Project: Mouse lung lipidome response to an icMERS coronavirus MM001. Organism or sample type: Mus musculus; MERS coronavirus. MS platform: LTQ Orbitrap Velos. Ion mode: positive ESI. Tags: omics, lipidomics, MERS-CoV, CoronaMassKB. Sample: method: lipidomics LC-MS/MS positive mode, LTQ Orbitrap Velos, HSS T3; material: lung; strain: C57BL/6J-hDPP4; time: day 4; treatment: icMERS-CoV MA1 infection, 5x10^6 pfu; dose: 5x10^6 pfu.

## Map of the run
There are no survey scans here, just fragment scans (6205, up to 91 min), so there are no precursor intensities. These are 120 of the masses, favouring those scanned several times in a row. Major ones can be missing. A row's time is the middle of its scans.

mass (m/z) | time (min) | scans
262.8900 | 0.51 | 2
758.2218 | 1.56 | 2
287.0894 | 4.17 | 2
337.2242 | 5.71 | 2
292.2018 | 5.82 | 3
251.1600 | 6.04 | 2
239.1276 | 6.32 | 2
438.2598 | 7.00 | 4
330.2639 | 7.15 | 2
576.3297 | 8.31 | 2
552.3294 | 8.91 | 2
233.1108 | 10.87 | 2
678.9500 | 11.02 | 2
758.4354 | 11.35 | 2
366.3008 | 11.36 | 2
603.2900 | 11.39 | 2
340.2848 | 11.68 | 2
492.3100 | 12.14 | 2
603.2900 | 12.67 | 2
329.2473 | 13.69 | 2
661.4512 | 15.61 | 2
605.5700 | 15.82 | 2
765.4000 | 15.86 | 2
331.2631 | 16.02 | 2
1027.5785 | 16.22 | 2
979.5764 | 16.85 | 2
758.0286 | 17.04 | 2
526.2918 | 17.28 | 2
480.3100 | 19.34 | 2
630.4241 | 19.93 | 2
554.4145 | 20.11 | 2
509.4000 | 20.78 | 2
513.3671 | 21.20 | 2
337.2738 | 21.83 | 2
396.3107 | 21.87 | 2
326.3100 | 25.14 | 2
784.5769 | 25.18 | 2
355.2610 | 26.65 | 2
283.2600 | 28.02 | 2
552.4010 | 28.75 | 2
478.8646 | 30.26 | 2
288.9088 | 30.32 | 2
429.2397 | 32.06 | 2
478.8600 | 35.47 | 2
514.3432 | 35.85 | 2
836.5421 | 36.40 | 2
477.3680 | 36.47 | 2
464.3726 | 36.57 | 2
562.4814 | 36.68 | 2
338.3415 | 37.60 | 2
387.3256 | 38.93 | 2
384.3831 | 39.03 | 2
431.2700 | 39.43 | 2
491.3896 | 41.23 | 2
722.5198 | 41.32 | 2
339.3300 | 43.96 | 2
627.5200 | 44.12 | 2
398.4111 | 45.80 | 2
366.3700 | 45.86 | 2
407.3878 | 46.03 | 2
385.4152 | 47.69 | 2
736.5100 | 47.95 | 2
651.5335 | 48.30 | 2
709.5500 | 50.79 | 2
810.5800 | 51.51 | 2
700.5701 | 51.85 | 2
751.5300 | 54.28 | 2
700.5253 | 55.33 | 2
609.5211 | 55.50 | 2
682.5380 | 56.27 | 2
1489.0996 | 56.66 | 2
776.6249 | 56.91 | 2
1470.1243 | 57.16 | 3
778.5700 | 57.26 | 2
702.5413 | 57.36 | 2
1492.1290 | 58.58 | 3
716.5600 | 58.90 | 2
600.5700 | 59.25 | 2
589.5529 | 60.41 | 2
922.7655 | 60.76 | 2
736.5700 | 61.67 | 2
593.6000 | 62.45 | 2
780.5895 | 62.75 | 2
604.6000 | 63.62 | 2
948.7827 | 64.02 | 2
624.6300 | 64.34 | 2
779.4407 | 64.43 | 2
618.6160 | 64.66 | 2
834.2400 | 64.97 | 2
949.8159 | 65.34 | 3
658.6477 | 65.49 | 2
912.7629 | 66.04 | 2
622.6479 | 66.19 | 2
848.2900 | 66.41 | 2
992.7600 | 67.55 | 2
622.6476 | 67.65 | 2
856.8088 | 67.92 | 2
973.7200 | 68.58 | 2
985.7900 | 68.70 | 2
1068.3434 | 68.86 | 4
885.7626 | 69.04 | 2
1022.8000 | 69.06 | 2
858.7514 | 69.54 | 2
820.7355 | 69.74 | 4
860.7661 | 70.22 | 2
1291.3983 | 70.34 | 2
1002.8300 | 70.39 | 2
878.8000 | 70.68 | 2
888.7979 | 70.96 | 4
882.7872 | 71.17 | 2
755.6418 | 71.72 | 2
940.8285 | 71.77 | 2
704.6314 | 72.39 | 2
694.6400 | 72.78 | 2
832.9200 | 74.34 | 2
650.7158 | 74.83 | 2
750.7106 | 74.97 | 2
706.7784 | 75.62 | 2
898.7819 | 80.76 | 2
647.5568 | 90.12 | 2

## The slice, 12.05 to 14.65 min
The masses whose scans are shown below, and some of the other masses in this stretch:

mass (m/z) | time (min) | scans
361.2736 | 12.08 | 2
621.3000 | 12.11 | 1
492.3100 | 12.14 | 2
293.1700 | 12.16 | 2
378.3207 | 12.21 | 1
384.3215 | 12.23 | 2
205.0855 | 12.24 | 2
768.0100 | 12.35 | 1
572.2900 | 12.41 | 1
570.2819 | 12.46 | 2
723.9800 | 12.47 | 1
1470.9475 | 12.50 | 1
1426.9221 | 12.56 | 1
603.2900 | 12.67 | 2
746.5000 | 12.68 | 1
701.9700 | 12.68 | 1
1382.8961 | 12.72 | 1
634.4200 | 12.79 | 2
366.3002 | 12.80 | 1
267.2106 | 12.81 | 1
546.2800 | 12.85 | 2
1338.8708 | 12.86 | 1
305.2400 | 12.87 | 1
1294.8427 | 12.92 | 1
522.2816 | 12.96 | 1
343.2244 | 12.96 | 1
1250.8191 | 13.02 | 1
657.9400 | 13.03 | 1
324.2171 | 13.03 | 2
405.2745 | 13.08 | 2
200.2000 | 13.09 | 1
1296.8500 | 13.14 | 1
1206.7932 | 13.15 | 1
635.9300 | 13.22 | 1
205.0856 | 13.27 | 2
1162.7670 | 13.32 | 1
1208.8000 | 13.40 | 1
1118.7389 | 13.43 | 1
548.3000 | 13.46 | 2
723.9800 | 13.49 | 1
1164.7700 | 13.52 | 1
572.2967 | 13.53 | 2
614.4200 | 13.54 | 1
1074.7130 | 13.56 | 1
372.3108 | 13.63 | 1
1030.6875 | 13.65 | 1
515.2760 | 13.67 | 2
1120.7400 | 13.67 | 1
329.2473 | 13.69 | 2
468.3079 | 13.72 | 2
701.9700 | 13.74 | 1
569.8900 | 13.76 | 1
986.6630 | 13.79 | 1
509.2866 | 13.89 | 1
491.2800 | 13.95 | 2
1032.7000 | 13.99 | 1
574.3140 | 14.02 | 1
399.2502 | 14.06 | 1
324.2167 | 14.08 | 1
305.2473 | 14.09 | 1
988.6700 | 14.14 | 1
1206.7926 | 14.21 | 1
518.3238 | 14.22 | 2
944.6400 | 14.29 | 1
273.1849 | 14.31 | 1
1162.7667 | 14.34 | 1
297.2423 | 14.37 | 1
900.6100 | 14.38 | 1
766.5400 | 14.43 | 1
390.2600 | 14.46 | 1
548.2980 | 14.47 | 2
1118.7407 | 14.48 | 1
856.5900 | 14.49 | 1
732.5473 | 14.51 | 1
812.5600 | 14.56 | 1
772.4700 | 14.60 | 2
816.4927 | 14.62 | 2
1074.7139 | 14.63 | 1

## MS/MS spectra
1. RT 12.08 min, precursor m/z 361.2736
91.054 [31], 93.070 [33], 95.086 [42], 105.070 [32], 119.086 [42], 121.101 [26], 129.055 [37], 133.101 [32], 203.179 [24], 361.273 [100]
Composition C23H37O3+; not identified further.
Fragment ions: m/z 91.054 C7H7+; m/z 93.070 C7H9+; m/z 95.086 C7H11+; m/z 105.070 C8H9+; m/z 119.086 C9H11+; m/z 121.101 C9H13+; m/z 129.055 C6H9O3+; m/z 133.101 C10H13+; m/z 203.179 C15H23+; m/z 361.273 precursor

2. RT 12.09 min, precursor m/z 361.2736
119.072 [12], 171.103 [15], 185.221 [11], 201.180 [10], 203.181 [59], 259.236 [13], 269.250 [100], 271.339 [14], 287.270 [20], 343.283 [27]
Composition C23H37O3+; not identified further. This scan alone may not settle the call.

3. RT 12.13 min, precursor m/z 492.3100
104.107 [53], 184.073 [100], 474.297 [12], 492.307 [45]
Lipid: LPC 16:2 (C24H46NO7P, [M+H]+).
Fragment ions: m/z 104.107 C5H14NO+; m/z 184.073 C5H15NO4P+; m/z 474.297 C24H45NO6P+ (loss of H2O); m/z 492.307 precursor

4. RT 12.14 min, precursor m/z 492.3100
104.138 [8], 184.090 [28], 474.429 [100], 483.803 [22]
Composition C24H47NO7P+; not identified further. This scan alone may not settle the call. Some main peaks are unassigned, so the spectrum may be mixed.

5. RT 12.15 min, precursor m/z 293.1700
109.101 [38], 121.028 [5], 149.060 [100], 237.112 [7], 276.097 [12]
Fragments with one fitting formula: 109.101 C8H13+. Candidate ion formulas, none certain: C12H25N2O6+, score 0.36.

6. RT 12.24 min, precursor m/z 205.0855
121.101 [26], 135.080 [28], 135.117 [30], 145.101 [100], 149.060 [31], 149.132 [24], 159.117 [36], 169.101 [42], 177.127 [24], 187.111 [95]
Composition C12H13O3+; not identified further.

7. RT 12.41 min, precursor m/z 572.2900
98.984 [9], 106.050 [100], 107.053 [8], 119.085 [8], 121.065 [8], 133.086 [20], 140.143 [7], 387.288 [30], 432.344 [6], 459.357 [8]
Fragments with one fitting formula: 140.143 C9H18N+, 119.085 C9H11+, 106.050 C3H8NO3+.

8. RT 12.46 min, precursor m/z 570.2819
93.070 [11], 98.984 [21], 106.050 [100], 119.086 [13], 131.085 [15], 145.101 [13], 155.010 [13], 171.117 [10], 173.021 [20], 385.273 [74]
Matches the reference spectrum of LPS 22:6: C28H44NO9P, ion [M+H]+.
Fragment ions: m/z 93.070 C7H9+; m/z 98.984 H4O4P+; m/z 106.050 C3H8NO3+; m/z 119.086 C9H11+; m/z 131.085 C10H11+; m/z 145.101 C11H13+; m/z 155.010 C3H8O5P+; m/z 171.117 C13H15+; m/z 173.021 C3H10O6P+

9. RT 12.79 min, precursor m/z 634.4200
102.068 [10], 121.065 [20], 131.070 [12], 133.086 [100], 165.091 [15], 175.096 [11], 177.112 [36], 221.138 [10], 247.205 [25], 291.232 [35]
Candidate ion formulas, none certain: C36H61NO6P+, score 0.24.

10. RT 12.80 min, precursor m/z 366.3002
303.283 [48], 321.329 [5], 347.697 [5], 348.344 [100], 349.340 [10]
Ion formula probably C22H40NO3+. This scan alone may not settle the call. Some main peaks are unassigned, so the spectrum may be mixed.

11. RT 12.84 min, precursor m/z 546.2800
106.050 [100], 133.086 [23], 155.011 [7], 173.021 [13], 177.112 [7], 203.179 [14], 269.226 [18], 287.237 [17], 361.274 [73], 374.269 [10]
Lipid LPS 20:4 (C26H44NO9P, [M+H]+); chains and positions are not fixed.
Fragment ions: m/z 106.050 C3H8NO3+; m/z 133.086 C6H13O3+; m/z 155.011 C3H8O5P+; m/z 173.021 C3H10O6P+; m/z 177.112 C8H17O4+; m/z 203.179 C15H23+; m/z 269.226 C20H29+; m/z 287.237 C20H31O+; m/z 361.274 C23H37O3+; m/z 374.269 C23H36NO3+

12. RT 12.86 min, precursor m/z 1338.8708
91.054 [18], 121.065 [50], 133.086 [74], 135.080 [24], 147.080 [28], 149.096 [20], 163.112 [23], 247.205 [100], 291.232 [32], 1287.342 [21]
Fragments with one fitting formula: 91.054 C7H7+.

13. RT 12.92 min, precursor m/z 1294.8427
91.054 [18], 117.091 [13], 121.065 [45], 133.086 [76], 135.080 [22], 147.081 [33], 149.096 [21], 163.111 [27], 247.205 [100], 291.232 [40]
Fragments with one fitting formula: 91.054 C7H7+.

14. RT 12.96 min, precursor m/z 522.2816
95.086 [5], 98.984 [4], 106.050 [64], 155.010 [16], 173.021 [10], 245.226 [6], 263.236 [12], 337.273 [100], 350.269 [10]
Likely the lipid LPS 18:2 (C24H44NO9P, [M+H]+). This scan alone may not settle the call.
Fragment ions: m/z 95.086 C7H11+; m/z 98.984 H4O4P+; m/z 106.050 C3H8NO3+; m/z 155.010 C3H8O5P+; m/z 173.021 C3H10O6P+; m/z 245.226 C18H29+; m/z 263.236 C18H31O+; m/z 337.273 C21H37O3+; m/z 350.269 C21H36NO3+

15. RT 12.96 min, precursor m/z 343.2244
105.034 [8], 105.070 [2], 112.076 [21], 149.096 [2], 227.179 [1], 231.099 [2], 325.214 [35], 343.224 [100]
Mass differences fit H2O to 325.214. Fragments with one fitting formula: 105.070 C8H9+. Candidate ion formulas, none certain: C17H31N2O5+, score 0.11.

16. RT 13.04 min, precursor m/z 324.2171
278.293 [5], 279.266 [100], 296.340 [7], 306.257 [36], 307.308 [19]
Ion formula probably C18H30NO4+. This scan alone may not settle the call. Some main peaks are unassigned, so the spectrum may be mixed.

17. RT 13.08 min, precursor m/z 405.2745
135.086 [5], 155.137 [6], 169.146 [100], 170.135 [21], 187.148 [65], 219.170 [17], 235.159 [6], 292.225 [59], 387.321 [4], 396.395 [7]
Candidate ion formulas, none certain: C23H37N2O4+, score 0.32.

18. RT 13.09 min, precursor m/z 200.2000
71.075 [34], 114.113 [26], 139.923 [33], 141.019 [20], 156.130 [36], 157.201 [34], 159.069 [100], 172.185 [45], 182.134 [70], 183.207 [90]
Ion formula probably C12H26NO+. Some main peaks are unassigned, so the spectrum may be mixed.

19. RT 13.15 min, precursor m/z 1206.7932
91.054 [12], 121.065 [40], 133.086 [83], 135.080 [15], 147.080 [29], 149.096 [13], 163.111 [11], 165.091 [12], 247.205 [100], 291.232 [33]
Fragments with one fitting formula: 91.054 C7H7+.

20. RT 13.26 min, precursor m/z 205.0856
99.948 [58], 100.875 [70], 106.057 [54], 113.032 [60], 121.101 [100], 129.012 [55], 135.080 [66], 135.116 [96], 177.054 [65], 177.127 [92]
Ion C12H13O3+, likely [M+H]+ of C12H12O3; structure open.

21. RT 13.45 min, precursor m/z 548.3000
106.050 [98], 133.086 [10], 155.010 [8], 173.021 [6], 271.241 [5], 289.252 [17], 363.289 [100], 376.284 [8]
Ion C26H47NO9P+, likely [M+H]+ of C26H46NO9P; structure open.
Fragment ions: m/z 106.050 C3H8NO3+; m/z 133.086 C6H13O3+; m/z 155.010 C3H8O5P+; m/z 173.021 C3H10O6P+; m/z 271.241 C20H31+; m/z 289.252 C20H33O+; m/z 363.289 C23H39O3+; m/z 376.284 C23H38NO3+

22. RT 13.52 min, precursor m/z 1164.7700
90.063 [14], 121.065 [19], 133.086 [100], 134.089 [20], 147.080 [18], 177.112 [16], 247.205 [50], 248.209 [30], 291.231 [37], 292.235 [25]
[M+NH4]+ of C57H108O22; best candidate, uncertain: CCCCCCCCCc1ccc(OCCOCCOCCOCCOCCOCCOCCOCCOCCOCCOCCOCCOCCOCCOCCOCCOCCOCCOCCOCCOCCO)cc1. What was isolated is the M+2 isotope of that ion.

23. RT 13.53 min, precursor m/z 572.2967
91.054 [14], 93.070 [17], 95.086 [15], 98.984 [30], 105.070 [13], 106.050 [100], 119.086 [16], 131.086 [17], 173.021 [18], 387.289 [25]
Likely the lipid LPS 22:5 (C28H46NO9P, [M+H]+).
Fragment ions: m/z 91.054 C7H7+; m/z 93.070 C7H9+; m/z 95.086 C7H11+; m/z 98.984 H4O4P+; m/z 105.070 C8H9+; m/z 106.050 C3H8NO3+; m/z 119.086 C9H11+; m/z 131.086 C10H11+; m/z 173.021 C3H10O6P+; m/z 387.289 C25H39O3+

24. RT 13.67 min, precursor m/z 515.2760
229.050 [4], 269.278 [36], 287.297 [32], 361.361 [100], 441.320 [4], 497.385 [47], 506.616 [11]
Ion formula probably C26H44O8P+. This scan alone may not settle the call. Some main peaks are unassigned, so the spectrum may be mixed.

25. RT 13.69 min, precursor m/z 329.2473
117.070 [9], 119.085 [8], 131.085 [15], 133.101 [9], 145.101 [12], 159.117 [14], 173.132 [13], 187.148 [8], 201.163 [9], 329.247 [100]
Composition C22H33O2+; not identified further.
Fragment ions: m/z 117.070 C9H9+; m/z 119.085 C9H11+; m/z 131.085 C10H11+; m/z 133.101 C10H13+; m/z 145.101 C11H13+; m/z 159.117 C12H15+; m/z 173.132 C13H17+; m/z 187.148 C14H19+; m/z 201.163 C15H21+; m/z 329.247 precursor

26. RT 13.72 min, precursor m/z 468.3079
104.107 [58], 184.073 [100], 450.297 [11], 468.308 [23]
Lipid: LPC 14:0 (C22H46NO7P, [M+H]+). The spectrum gives chain length, not branching or attachment site.
Fragment ions: m/z 104.107 C5H14NO+; m/z 184.073 C5H15NO4P+; m/z 450.297 C22H45NO6P+ (loss of H2O); m/z 468.308 precursor

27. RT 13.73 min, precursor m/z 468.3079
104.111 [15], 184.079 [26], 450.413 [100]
Ion formula probably C22H47NO7P+. Some main peaks are unassigned, so the spectrum may be mixed.

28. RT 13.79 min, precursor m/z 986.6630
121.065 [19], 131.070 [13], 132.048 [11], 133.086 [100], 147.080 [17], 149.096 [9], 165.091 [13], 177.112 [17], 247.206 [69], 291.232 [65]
[M+NH4]+ of C49H92O18; a weak lead is CCCCCCCCCc1ccc(OCCOCCOCCOCCOCCOCCOCCOCCOCCOCCOCCOCCOCCOCCOCCOCCOCCO)cc1 or something close to it.
Fragment ions: m/z 121.065 C8H9O+; m/z 131.070 C6H11O3+; m/z 133.086 C6H13O3+; m/z 147.080 C10H11O+; m/z 149.096 C10H13O+; m/z 165.091 C10H13O2+; m/z 177.112 C8H17O4+; m/z 247.206 C17H27O+; m/z 291.232 C19H31O2+
Structure candidates for C49H92O18 [M+NH4]+, most likely first: CCCCCCCCCc1ccc(OCCOCCOCCOCCOCCOCCOCCOCCOCCOCCOCCOCCOCCOCCOCCOCCOCCO)cc1 0.43; not listed 0.57

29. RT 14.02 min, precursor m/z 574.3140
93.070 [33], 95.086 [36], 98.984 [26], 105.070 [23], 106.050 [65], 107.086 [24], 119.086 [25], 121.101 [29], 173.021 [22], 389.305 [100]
Tentatively the lipid LPS 22:4 (C28H48NO9P, [M+H]+).
Fragment ions: m/z 93.070 C7H9+; m/z 95.086 C7H11+; m/z 98.984 H4O4P+; m/z 105.070 C8H9+; m/z 106.050 C3H8NO3+; m/z 107.086 C8H11+; m/z 119.086 C9H11+; m/z 121.101 C9H13+; m/z 173.021 C3H10O6P+; m/z 389.305 C25H41O3+

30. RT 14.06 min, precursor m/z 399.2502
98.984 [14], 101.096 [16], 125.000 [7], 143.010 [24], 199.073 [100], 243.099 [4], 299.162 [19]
Formula C18H39O7P, ion [M+H]+. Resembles Tri(butoxyethyl)phosphate (C(CCC)OCCOP(=O)(OCCOCCCC)OCCOCCCC) but not peak for peak; possibly an isomer.
Fragment ions: m/z 125.000 C2H6O4P+; m/z 143.010 C2H8O5P+; m/z 199.073 C6H16O5P+; m/z 243.099 C8H20O6P+; m/z 299.162 C12H28O6P+

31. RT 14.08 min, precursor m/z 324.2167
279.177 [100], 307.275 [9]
Ion formula probably C18H30NO4+. Some main peaks are unassigned, so the spectrum may be mixed.

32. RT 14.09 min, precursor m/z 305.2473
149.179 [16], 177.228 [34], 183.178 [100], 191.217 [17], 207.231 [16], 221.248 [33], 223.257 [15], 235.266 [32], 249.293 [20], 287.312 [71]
Ion formula probably C20H33O2+. Some main peaks are unassigned, so the spectrum may be mixed.

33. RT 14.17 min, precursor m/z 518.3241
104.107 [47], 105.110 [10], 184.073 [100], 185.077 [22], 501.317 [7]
lysophosphatidylcholine; LPC 18:3; C26H48NO7P; [M+H]+. The chain is known only by its carbons and double bonds.
Fragment ions: m/z 104.107 C5H14NO+; m/z 184.073 C5H15NO4P+

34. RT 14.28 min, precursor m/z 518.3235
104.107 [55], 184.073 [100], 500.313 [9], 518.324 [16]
Fragments are those of a lysophosphatidylcholine. Mass fits LPC 18:3, C26H48NO7P, as [M+H]+. Double-bond position and branching are not determined.
Fragment ions: m/z 104.107 C5H14NO+; m/z 184.073 C5H15NO4P+; m/z 500.313 C26H47NO6P+ (loss of H2O); m/z 518.324 precursor

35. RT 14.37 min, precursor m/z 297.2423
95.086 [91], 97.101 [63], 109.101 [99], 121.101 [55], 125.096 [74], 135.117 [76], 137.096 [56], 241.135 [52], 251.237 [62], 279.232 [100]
Composition C18H33O3+; not identified further.
Fragment ions: m/z 95.086 C7H11+; m/z 97.101 C7H13+; m/z 109.101 C8H13+; m/z 121.101 C9H13+; m/z 125.096 C8H13O+; m/z 135.117 C10H15+; m/z 137.096 C9H13O+; m/z 251.237 C17H31O+ (loss of CH2O2); m/z 279.232 C18H31O2+ (loss of H2O)

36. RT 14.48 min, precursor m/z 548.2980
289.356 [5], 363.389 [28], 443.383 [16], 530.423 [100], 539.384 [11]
Composition C26H47NO9P+; not identified further. This scan alone may not settle the call. Some main peaks are unassigned, so the spectrum may be mixed.

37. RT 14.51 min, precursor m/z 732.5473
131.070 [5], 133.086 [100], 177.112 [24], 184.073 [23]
[M+NH4]+ of C36H74O13; a weak lead is CCCCCCCCCCCCOCCOCCOCCOCCOCCOCCOCCOCCOCCOCCOCCOCCO or something close to it.
Fragment ions: m/z 131.070 C6H11O3+; m/z 133.086 C6H13O3+; m/z 177.112 C8H17O4+

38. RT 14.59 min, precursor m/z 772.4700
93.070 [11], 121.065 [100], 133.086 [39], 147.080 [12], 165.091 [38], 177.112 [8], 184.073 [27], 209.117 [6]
[M+NH4]+ of C36H66O16, probably OCCOCCOCCOCCOCCOCCOCCOCCOCCOCCOCCOCCOCCOCCOCCOc1ccccc1.
Fragment ions: m/z 93.070 C7H9+; m/z 121.065 C8H9O+; m/z 133.086 C6H13O3+; m/z 147.080 C10H11O+; m/z 165.091 C10H13O2+; m/z 177.112 C8H17O4+; m/z 209.117 C12H17O3+
Structure candidates for C36H66O16 [M+NH4]+, most likely first: OCCOCCOCCOCCOCCOCCOCCOCCOCCOCCOCCOCCOCCOCCOCCOc1ccccc1 0.72; not listed 0.28

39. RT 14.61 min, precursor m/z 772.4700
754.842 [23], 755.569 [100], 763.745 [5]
Composition C36H70NO16+; not identified further. This scan alone may not settle the call. Some main peaks are unassigned, so the spectrum may be mixed.

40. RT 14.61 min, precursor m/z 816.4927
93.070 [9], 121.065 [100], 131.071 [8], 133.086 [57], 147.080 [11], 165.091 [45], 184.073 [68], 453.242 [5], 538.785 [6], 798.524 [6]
Fragments with one fitting formula: 131.071 C6H11O3+, 93.070 C7H9+.

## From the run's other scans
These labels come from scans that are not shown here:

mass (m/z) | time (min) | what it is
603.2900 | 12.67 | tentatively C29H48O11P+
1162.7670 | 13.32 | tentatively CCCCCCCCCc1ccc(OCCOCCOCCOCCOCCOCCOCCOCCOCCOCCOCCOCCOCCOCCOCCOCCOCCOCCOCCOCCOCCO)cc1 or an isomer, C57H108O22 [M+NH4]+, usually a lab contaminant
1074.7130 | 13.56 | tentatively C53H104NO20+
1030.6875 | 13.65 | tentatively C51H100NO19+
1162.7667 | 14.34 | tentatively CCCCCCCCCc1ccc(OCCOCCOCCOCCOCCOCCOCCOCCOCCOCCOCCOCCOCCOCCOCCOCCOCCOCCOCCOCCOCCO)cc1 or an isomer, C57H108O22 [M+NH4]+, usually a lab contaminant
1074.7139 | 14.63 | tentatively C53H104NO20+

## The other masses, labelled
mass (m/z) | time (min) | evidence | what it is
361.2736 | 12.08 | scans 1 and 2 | C23H37O3+
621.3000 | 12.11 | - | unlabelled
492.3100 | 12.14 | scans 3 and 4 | LPC 16:2, C24H46NO7P [M+H]+
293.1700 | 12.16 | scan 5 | unlabelled
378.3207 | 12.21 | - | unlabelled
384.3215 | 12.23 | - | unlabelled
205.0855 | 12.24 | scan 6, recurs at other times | probably C12H13O3+ (perhaps background, or a peak's tail)
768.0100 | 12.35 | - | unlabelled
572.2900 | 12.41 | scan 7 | unlabelled
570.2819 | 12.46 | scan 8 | putatively LPS 22:6, C28H44NO9P [M+H]+
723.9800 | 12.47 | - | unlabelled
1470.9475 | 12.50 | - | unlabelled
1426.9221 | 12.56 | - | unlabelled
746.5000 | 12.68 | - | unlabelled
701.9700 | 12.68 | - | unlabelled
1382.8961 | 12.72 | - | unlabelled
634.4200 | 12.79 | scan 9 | unlabelled
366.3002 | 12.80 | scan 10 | tentatively C22H40NO3+ (the spectrum may be mixed)
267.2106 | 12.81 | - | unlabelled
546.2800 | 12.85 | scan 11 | LPS 20:4, C26H44NO9P [M+H]+
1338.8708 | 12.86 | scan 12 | unlabelled
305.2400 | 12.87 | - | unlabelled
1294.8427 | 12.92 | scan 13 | unlabelled
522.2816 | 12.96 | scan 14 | likely LPS 18:2, C24H44NO9P [M+H]+
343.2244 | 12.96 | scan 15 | unlabelled
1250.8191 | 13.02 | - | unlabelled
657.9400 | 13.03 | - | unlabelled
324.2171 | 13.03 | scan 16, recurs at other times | tentatively C18H30NO4+ (the spectrum may be mixed) (perhaps background, or a peak's tail)
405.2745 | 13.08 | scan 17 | unlabelled
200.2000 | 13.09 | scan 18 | tentatively C12H26NO+ (the spectrum may be mixed)
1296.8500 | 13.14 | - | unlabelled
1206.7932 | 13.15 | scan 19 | unlabelled
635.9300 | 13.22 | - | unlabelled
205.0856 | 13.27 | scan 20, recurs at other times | probably C12H12O3 [M+H]+ (perhaps background, or a peak's tail)
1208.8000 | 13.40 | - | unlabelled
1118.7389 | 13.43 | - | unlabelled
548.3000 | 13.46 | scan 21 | probably C26H46NO9P [M+H]+
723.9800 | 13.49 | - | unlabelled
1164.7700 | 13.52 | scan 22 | perhaps an isotope peak of C57H112NO22+
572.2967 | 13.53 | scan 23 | likely LPS 22:5, C28H46NO9P [M+H]+
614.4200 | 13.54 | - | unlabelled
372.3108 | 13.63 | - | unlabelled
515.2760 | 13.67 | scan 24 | tentatively C26H44O8P+ (the spectrum may be mixed)
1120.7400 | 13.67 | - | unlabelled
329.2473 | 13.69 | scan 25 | C22H33O2+
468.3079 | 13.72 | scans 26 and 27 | LPC 14:0, C22H46NO7P [M+H]+
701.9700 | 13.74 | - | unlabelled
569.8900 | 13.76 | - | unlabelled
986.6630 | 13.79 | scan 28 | tentatively CCCCCCCCCc1ccc(OCCOCCOCCOCCOCCOCCOCCOCCOCCOCCOCCOCCOCCOCCOCCOCCOCCO)cc1 or an isomer, C49H92O18 [M+NH4]+, usually a lab contaminant
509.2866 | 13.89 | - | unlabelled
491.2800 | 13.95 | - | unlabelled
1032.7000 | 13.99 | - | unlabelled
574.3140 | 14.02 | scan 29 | tentatively LPS 22:4, C28H48NO9P [M+H]+
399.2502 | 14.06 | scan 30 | tentatively Tri(butoxyethyl)phosphate or an isomer, C18H39O7P [M+H]+, usually a lab contaminant
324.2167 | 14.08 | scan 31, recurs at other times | tentatively C18H30NO4+ (the spectrum may be mixed) (perhaps background, or a peak's tail)
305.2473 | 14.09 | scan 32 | tentatively C20H33O2+ (the spectrum may be mixed)
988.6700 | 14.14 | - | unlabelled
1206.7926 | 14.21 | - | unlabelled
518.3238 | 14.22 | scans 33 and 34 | LPC 18:3, C26H48NO7P [M+H]+
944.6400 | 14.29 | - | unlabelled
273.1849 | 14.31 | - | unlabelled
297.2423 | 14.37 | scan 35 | C18H33O3+
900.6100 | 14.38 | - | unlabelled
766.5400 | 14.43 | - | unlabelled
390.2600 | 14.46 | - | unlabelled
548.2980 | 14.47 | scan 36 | probably C26H47NO9P+ (the spectrum may be mixed)
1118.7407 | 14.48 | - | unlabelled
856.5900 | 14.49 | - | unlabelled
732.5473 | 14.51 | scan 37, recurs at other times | tentatively CCCCCCCCCCCCOCCOCCOCCOCCOCCOCCOCCOCCOCCOCCOCCOCCO or an isomer, C36H74O13 [M+NH4]+, usually a lab contaminant (perhaps background, or a peak's tail)
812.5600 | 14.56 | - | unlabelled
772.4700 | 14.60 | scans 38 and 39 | likely OCCOCCOCCOCCOCCOCCOCCOCCOCCOCCOCCOCCOCCOCCOCCOc1ccccc1, C36H66O16 [M+NH4]+, usually a lab contaminant
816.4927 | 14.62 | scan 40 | unlabelled